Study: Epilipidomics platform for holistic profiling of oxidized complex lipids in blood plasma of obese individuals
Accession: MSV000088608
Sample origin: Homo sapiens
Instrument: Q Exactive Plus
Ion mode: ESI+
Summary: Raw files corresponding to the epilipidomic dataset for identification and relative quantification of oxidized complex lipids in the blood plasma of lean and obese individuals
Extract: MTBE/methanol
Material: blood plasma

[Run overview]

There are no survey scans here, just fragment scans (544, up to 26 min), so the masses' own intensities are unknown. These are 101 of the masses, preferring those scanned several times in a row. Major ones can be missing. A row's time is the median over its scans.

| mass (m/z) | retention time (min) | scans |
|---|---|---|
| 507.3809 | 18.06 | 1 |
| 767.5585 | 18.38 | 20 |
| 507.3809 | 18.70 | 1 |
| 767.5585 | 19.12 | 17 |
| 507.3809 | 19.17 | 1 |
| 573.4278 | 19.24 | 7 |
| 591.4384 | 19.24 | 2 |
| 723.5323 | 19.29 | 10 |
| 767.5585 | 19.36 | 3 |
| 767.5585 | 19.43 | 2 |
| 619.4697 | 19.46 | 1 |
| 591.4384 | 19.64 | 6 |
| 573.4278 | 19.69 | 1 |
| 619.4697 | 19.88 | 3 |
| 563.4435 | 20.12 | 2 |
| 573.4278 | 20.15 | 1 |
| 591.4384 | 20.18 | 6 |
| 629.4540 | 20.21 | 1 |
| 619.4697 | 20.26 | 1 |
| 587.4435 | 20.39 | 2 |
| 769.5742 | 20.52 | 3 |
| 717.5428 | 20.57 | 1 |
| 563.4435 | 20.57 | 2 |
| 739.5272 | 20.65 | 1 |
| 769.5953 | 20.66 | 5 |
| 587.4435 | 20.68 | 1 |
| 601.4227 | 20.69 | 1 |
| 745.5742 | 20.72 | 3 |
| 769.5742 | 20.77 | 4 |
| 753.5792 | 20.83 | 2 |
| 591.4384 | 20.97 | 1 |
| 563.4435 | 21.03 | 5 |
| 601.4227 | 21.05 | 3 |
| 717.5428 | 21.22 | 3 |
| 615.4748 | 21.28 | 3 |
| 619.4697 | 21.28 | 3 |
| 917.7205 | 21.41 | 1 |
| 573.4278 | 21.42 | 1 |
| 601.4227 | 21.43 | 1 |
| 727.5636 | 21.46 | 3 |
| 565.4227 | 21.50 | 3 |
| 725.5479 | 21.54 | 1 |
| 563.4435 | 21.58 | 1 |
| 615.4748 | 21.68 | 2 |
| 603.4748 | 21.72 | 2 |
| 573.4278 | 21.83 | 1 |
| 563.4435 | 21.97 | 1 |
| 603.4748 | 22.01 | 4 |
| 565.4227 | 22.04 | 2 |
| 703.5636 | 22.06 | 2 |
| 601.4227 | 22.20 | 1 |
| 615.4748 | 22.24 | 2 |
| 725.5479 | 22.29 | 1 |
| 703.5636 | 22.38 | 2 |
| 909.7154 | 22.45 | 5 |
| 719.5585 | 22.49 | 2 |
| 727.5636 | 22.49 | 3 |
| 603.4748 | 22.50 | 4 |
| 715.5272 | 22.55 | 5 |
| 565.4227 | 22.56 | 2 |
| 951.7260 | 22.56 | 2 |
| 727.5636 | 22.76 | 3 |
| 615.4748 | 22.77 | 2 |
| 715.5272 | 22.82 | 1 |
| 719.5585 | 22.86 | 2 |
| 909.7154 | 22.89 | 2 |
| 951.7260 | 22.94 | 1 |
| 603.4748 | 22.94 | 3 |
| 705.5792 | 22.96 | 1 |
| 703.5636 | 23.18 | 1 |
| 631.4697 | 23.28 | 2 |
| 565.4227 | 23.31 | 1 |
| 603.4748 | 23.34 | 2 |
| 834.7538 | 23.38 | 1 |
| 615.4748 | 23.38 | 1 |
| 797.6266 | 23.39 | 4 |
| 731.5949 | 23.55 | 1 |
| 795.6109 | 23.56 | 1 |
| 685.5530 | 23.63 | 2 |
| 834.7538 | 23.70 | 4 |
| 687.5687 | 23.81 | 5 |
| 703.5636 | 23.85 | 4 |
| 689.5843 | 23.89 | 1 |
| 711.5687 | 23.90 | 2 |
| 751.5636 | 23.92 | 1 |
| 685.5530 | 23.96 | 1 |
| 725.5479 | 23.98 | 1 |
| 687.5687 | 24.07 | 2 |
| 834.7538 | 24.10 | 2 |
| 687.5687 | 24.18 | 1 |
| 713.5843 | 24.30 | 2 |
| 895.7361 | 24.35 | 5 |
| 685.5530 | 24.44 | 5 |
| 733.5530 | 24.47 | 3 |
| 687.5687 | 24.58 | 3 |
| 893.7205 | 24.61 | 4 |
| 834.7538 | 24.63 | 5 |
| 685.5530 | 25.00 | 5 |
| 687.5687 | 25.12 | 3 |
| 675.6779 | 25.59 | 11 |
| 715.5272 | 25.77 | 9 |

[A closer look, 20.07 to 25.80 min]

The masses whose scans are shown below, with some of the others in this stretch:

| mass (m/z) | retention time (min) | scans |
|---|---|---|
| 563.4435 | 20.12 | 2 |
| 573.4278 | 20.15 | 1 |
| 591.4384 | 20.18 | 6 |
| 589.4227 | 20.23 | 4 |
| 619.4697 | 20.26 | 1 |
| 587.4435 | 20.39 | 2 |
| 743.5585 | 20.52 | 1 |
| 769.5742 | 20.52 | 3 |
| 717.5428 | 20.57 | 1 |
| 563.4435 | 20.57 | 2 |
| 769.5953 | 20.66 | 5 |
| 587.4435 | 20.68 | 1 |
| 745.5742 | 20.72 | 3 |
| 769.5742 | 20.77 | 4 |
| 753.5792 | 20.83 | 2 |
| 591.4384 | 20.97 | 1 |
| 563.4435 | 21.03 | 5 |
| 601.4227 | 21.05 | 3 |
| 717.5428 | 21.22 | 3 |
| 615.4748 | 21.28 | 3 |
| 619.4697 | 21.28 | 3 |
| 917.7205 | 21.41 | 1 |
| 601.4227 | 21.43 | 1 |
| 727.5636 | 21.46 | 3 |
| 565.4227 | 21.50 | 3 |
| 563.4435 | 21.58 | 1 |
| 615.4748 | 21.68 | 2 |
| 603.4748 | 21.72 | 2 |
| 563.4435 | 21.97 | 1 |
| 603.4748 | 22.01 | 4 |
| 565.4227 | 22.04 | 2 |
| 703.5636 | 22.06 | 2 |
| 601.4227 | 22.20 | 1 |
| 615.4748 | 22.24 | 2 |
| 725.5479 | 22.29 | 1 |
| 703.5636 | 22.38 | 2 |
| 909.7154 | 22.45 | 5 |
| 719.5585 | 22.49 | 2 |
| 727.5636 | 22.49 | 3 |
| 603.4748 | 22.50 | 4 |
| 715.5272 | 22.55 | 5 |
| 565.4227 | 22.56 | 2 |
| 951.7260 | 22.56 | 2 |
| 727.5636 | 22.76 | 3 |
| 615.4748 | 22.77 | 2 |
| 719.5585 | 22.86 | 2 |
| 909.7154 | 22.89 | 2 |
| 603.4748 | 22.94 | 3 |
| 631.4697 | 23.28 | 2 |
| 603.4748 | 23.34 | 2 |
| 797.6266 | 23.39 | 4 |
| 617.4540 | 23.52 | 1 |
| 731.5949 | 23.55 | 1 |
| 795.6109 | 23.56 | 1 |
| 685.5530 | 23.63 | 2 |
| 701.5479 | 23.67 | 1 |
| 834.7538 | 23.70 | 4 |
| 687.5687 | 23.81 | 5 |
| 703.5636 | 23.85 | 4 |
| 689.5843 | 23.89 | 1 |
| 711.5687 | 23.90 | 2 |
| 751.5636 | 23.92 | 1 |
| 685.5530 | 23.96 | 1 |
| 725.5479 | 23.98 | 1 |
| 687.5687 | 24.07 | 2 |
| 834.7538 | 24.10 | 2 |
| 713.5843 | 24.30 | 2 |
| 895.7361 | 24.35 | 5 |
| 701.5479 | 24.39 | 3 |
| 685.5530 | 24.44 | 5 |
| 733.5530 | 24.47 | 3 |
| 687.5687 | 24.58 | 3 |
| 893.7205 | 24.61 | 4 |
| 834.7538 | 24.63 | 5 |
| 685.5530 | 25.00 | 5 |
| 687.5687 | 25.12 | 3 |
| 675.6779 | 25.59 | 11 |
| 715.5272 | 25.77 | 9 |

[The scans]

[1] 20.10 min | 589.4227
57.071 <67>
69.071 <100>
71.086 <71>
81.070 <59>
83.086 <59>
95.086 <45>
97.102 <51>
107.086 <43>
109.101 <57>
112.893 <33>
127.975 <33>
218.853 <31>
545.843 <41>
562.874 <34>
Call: [M+H-H2O]+ of C32H63O8P; probably CCCCCCCCCCCCCC(=O)OCC(COP(=O)(O)OC)OC(=O)CCCCCCCCCCCCC or a near isomer. This scan alone may not settle the call.
Possible structures for C32H63O8P [M+H-H2O]+ (probability): CCCCCCCCCCCCCC(=O)OCC(COP(=O)(O)OC)OC(=O)CCCCCCCCCCCCC (0.20) | other (0.80)
Peaks: m/z 57.071 C4H9+ | m/z 69.071 C5H9+ | m/z 71.086 C5H11+ | m/z 81.070 C6H9+ | m/z 83.086 C6H11+ | m/z 95.086 C7H11+ | m/z 97.102 C7H13+ | m/z 107.086 C8H11+ | m/z 109.101 C8H13+

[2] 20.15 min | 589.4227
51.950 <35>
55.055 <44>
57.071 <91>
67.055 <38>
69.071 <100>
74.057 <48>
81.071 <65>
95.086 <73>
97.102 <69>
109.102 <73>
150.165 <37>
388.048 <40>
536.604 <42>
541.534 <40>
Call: Tentatively the lipid PA 29:0 (C32H63O8P, [M+H-H2O]+). This scan alone may not settle the call.
Peaks: m/z 55.055 C4H7+ | m/z 57.071 C4H9+ | m/z 67.055 C5H7+ | m/z 69.071 C5H9+ | m/z 81.071 C6H9+ | m/z 95.086 C7H11+ | m/z 97.102 C7H13+ | m/z 109.102 C8H13+

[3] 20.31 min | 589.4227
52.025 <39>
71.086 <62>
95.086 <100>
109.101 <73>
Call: Likely formula C32H63O8P ([M+H-H2O]+, ion C32H62O7P+).
Peaks: m/z 71.086 C5H11+ | m/z 95.086 C7H11+ | m/z 109.101 C8H13+

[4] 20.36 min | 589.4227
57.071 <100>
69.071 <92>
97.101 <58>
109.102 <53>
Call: [M+H-H2O]+ of C32H63O8P; probably CCCCCCCCCCCCCC(=O)OCC(COP(=O)(O)OC)OC(=O)CCCCCCCCCCCCC or a near isomer. This scan alone may not settle the call.
Possible structures for C32H63O8P [M+H-H2O]+ (probability): CCCCCCCCCCCCCC(=O)OCC(COP(=O)(O)OC)OC(=O)CCCCCCCCCCCCC (0.20) | other (0.80)
Peaks: m/z 57.071 C4H9+ | m/z 69.071 C5H9+ | m/z 97.101 C7H13+ | m/z 109.102 C8H13+

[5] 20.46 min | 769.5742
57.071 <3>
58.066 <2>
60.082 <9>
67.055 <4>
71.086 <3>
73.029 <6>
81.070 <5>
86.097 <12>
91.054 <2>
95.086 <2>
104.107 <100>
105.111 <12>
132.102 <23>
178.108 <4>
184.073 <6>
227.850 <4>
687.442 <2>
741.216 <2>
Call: Low-mass fragments fit 104.107 C5H14NO+, 86.097 C5H12N+, 73.029 C3H5O2+. No formula scored well. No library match.

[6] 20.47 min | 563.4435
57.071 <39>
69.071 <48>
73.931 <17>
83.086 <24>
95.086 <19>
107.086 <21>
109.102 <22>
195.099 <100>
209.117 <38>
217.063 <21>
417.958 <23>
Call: Low-mass fragments fit 109.102 C8H13+, 95.086 C7H11+, 83.086 C6H11+, 69.071 C5H9+. No formula scored well. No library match.

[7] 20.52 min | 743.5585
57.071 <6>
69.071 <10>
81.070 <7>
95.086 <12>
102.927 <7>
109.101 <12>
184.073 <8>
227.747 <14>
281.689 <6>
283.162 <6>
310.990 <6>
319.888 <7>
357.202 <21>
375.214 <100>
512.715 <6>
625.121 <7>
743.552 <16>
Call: Low-mass fragments fit 109.101 C8H13+, 95.086 C7H11+, 81.070 C6H9+. No formula scored well. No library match.

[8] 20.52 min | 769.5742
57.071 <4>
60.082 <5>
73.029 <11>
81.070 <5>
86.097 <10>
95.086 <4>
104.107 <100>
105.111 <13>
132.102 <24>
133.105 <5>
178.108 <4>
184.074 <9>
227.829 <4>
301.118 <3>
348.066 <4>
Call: Low-mass fragments fit 132.102 C6H14NO2+, 104.107 C5H14NO+, 86.097 C5H12N+. No formula scored well. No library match.

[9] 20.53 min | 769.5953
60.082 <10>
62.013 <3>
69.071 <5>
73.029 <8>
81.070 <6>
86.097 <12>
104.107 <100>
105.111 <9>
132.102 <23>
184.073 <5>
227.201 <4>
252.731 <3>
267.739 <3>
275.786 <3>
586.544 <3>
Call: Low-mass fragments fit 132.102 C6H14NO2+, 104.107 C5H14NO+, 86.097 C5H12N+, 81.070 C6H9+. No formula scored well. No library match.

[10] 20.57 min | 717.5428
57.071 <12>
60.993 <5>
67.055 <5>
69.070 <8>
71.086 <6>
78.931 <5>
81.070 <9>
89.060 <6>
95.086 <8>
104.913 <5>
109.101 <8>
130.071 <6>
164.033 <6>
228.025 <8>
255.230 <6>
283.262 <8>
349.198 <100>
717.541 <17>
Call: Tentative composition C45H74NaO5+.

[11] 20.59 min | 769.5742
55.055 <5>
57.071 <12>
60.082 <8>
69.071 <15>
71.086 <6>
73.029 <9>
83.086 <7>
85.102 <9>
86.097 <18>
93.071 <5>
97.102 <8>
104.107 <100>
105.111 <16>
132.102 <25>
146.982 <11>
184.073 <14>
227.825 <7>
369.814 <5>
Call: Low-mass fragments fit 104.107 C5H14NO+, 97.102 C7H13+, 86.097 C5H12N+, 85.102 C6H13+, 83.086 C6H11+, 71.086 C5H11+. No formula scored well. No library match.

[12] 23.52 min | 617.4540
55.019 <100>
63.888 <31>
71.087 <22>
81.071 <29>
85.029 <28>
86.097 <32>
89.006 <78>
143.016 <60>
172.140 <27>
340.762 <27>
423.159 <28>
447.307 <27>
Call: Low-mass fragments fit 86.097 C5H12N+, 85.029 C4H5O2+. No formula scored well. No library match.

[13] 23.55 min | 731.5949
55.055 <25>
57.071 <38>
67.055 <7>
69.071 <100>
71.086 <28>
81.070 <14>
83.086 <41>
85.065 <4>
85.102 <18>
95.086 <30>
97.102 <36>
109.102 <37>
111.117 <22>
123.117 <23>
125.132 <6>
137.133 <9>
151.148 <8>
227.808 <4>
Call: Low-mass fragments fit 123.117 C9H15+, 111.117 C8H15+, 109.102 C8H13+, 97.102 C7H13+, 95.086 C7H11+, 85.102 C6H13+, 83.086 C6H11+, 81.070 C6H9+, 71.086 C5H11+, 69.071 C5H9+. No formula scored well. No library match.

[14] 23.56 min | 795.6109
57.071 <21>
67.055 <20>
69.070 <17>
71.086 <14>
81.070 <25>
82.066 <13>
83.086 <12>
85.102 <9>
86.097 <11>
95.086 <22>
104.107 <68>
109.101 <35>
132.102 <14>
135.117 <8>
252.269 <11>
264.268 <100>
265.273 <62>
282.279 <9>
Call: Low-mass fragments fit 135.117 C10H15+, 132.102 C6H14NO2+, 109.101 C8H13+, 104.107 C5H14NO+, 95.086 C7H11+, 86.097 C5H12N+, 85.102 C6H13+, 83.086 C6H11+, 82.066 C5H8N+, 81.070 C6H9+, 71.086 C5H11+, 69.070 C5H9+, 67.055 C5H7+. No formula scored well. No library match.

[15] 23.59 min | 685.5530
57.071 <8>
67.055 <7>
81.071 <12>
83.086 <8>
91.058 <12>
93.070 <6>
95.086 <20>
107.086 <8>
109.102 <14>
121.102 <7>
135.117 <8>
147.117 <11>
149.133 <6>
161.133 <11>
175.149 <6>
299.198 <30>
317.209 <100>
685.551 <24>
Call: Tentative composition C45H74NaO3+.

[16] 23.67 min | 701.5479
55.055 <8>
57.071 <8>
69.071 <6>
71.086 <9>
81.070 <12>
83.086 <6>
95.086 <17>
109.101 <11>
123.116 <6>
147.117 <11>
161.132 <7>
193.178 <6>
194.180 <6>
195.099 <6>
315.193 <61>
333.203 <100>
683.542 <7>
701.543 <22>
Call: Low-mass fragments fit 109.101 C8H13+, 95.086 C7H11+, 81.070 C6H9+. No formula scored well. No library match.

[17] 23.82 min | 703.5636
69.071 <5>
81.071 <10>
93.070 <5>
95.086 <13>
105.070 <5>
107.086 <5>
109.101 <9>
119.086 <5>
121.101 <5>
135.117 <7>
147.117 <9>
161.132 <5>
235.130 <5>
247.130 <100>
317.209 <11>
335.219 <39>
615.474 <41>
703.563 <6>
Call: Tentative composition C45H76NaO4+.

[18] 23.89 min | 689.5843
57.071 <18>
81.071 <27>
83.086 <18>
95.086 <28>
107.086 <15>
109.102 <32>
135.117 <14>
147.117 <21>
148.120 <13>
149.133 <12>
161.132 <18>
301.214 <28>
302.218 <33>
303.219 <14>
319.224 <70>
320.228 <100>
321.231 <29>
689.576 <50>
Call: Low-mass fragments fit 149.133 C11H17+, 147.117 C11H15+, 135.117 C10H15+, 109.102 C8H13+, 107.086 C8H11+, 95.086 C7H11+, 83.086 C6H11+, 81.071 C6H9+. No formula scored well. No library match.

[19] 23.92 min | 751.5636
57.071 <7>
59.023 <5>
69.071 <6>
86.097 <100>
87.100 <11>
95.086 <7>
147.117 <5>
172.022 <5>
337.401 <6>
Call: Low-mass fragments fit 147.117 C11H15+, 95.086 C7H11+, 86.097 C5H12N+, 69.071 C5H9+. No formula scored well. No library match.

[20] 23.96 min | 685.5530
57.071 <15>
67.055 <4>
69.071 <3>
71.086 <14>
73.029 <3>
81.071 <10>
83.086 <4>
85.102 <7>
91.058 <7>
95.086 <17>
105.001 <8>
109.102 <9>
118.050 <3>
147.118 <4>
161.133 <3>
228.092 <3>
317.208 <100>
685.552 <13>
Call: Tentative composition C45H74NaO3+.

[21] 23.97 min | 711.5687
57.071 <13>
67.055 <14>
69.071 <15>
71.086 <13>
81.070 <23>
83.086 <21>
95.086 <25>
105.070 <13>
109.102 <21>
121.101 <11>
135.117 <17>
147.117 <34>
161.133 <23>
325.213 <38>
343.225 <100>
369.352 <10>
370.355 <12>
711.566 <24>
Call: Tentative composition C47H76NaO3+.
Peaks: m/z 57.071 C4H9+ | m/z 67.055 C5H7+ | m/z 69.071 C5H9+ | m/z 71.086 C5H11+ | m/z 81.070 C6H9+ | m/z 83.086 C6H11+ | m/z 95.086 C7H11+ | m/z 105.070 C8H9+ | m/z 109.102 C8H13+ | m/z 121.101 C9H13+ | m/z 135.117 C10H15+ | m/z 147.117 C11H15+ | m/z 161.133 C12H17+ | m/z 711.566 precursor

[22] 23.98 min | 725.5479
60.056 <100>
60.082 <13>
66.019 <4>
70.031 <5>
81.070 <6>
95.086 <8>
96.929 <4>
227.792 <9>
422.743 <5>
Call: Low-mass fragments fit 95.086 C7H11+, 81.070 C6H9+. No formula scored well. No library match.

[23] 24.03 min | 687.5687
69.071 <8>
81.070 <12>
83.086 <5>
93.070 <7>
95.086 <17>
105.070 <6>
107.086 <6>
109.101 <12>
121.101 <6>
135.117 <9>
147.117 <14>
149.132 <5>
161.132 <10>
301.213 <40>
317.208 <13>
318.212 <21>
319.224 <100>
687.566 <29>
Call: Likely formula C45H76O3 ([M+Na]+, ion C45H76NaO3+).

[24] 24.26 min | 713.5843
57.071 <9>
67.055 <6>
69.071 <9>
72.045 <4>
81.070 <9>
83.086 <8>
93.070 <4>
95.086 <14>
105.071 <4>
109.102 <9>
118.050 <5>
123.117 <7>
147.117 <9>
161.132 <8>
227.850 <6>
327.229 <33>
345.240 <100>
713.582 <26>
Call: Low-mass fragments fit 123.117 C9H15+, 109.102 C8H13+, 95.086 C7H11+, 83.086 C6H11+, 81.070 C6H9+, 69.071 C5H9+. No formula scored well. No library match.

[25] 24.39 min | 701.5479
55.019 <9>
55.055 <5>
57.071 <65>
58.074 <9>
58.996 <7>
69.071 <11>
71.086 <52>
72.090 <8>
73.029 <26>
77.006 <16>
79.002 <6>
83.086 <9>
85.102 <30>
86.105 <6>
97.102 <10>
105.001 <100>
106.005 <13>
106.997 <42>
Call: Low-mass fragments fit 97.102 C7H13+, 85.102 C6H13+, 83.086 C6H11+, 73.029 C3H5O2+, 71.086 C5H11+. No formula scored well. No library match.

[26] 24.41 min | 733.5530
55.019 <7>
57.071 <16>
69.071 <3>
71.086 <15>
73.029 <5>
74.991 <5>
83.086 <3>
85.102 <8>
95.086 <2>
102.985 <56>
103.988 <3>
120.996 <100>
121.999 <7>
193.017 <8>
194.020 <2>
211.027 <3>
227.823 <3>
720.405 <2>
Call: Low-mass fragments fit 85.102 C6H13+, 73.029 C3H5O2+. No formula scored well. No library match.

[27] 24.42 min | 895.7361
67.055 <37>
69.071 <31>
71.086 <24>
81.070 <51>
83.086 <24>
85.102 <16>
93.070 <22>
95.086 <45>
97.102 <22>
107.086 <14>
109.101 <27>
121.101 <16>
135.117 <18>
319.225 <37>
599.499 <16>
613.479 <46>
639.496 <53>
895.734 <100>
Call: Low-mass fragments fit 121.101 C9H13+, 109.101 C8H13+, 107.086 C8H11+, 97.102 C7H13+, 95.086 C7H11+, 93.070 C7H9+, 85.102 C6H13+, 83.086 C6H11+, 81.070 C6H9+. No formula scored well. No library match.

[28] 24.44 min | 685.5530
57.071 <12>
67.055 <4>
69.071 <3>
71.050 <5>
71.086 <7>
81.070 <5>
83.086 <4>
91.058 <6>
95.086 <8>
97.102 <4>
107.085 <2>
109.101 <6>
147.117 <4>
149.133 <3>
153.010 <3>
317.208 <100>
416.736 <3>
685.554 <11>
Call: Tentative composition C45H74NaO3+.

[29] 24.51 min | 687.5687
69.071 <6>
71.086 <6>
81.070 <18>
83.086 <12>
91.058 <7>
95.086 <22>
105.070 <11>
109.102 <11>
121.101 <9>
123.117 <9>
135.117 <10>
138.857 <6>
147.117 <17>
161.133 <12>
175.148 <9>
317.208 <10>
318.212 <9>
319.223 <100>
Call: Tentative composition C45H76NaO3+.
Peaks: m/z 69.071 C5H9+ | m/z 71.086 C5H11+ | m/z 81.070 C6H9+ | m/z 83.086 C6H11+ | m/z 95.086 C7H11+ | m/z 105.070 C8H9+ | m/z 109.102 C8H13+ | m/z 121.101 C9H13+ | m/z 123.117 C9H15+ | m/z 135.117 C10H15+ | m/z 147.117 C11H15+ | m/z 161.133 C12H17+

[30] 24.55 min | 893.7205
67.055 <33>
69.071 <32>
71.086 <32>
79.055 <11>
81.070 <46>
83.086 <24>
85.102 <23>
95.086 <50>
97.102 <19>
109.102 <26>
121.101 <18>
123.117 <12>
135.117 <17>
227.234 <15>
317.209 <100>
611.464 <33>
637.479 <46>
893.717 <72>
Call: Low-mass fragments fit 123.117 C9H15+, 109.102 C8H13+, 97.102 C7H13+, 95.086 C7H11+, 85.102 C6H13+, 83.086 C6H11+, 81.070 C6H9+, 71.086 C5H11+. No formula scored well. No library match.

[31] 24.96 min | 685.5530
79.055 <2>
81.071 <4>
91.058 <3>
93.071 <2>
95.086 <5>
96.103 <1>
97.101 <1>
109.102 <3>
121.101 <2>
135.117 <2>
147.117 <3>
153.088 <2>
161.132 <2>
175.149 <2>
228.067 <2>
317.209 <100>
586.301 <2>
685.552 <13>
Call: Tentative composition C45H74NaO3+.

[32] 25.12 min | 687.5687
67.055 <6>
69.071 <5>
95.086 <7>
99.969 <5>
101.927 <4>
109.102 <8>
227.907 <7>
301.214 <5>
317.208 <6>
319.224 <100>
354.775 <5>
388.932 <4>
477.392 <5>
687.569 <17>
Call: Tentative composition C45H76NaO3+. This scan alone may not settle the call.

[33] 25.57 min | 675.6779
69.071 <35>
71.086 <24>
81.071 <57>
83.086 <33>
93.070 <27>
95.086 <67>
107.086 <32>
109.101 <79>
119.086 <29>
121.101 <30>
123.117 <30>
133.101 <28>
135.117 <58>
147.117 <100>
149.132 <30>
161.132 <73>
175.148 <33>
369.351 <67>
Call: Low-mass fragments fit 123.117 C9H15+, 121.101 C9H13+, 119.086 C9H11+, 109.101 C8H13+, 107.086 C8H11+, 95.086 C7H11+, 93.070 C7H9+, 83.086 C6H11+, 81.071 C6H9+, 71.086 C5H11+, 69.071 C5H9+. No formula scored well. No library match.

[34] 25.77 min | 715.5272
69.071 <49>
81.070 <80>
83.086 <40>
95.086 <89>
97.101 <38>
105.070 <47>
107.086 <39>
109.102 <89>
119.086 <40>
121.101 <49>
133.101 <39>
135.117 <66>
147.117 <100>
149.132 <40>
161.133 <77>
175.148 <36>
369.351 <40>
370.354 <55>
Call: Low-mass fragments fit 133.101 C10H13+, 121.101 C9H13+, 119.086 C9H11+, 109.102 C8H13+, 107.086 C8H11+, 105.070 C8H9+, 97.101 C7H13+, 95.086 C7H11+, 83.086 C6H11+, 81.070 C6H9+. No formula scored well. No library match.

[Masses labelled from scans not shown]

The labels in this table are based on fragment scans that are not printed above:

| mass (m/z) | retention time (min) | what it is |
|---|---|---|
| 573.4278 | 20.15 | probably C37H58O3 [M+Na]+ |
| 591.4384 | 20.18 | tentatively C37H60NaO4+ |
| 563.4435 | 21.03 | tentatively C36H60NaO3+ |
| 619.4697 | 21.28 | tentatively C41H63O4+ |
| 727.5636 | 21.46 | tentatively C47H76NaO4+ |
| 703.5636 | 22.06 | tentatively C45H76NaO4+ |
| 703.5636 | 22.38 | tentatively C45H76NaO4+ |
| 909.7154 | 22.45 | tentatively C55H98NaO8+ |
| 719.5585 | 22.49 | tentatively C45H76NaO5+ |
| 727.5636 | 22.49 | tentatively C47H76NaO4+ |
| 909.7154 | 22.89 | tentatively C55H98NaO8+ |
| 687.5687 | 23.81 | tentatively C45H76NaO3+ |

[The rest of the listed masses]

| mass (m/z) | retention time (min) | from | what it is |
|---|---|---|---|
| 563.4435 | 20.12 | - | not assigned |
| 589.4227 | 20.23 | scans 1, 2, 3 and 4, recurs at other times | likely CCCCCCCCCCCCCC(=O)OCC(COP(=O)(O)OC)OC(=O)CCCCCCCCCCCCC or an isomer, C32H63O8P [M+H-H2O]+ (perhaps background, or a peak's tail) |
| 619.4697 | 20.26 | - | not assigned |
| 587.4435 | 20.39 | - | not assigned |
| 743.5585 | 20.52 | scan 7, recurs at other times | not assigned (perhaps background, or a peak's tail) |
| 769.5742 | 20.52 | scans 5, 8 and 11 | not assigned |
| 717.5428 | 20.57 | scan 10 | tentatively C45H74NaO5+ |
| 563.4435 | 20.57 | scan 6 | not assigned |
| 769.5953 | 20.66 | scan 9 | not assigned |
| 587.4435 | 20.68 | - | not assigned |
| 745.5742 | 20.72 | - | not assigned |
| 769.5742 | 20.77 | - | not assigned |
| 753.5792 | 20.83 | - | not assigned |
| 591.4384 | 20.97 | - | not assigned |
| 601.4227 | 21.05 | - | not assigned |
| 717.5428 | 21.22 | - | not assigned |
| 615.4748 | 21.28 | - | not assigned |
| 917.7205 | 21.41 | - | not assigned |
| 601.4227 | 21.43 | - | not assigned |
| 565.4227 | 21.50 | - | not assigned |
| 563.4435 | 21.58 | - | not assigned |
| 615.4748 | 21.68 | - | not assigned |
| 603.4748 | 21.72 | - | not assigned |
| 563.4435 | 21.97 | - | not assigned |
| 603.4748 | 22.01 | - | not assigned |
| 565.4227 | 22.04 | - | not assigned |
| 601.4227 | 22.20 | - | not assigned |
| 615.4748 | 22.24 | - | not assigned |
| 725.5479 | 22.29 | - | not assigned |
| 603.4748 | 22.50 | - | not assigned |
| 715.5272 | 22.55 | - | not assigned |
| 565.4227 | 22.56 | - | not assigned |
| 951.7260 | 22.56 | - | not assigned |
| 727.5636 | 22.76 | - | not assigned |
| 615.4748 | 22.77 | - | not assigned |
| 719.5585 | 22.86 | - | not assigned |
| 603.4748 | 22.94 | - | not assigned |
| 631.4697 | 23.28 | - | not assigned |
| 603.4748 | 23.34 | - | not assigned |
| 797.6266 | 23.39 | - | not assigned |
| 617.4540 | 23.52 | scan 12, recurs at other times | not assigned (perhaps background, or a peak's tail) |
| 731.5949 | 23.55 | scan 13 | not assigned |
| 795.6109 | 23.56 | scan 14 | not assigned |
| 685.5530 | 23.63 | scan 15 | tentatively C45H74NaO3+ |
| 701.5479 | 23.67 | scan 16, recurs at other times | not assigned (perhaps background, or a peak's tail) |
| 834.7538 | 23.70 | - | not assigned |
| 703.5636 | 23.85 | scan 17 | tentatively C45H76NaO4+ |
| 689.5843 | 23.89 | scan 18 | not assigned |
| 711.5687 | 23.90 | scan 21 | tentatively C47H76NaO3+ |
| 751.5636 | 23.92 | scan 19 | not assigned |
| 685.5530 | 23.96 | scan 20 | tentatively C45H74NaO3+ |
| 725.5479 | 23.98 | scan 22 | not assigned |
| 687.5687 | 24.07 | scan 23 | probably C45H76O3 [M+Na]+ |
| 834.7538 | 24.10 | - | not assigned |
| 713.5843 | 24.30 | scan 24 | not assigned |
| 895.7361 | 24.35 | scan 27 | not assigned |
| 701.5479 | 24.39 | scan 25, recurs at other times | not assigned (perhaps background, or a peak's tail) |
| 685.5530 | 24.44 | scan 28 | tentatively C45H74NaO3+ |
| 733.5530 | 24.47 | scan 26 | not assigned |
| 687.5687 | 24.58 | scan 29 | tentatively C45H76NaO3+ |
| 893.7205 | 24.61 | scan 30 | not assigned |
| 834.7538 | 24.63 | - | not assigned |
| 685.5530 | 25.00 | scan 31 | tentatively C45H74NaO3+ |
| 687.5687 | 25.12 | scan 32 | tentatively C45H76NaO3+ |
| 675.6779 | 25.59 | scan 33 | not assigned |
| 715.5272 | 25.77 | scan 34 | not assigned |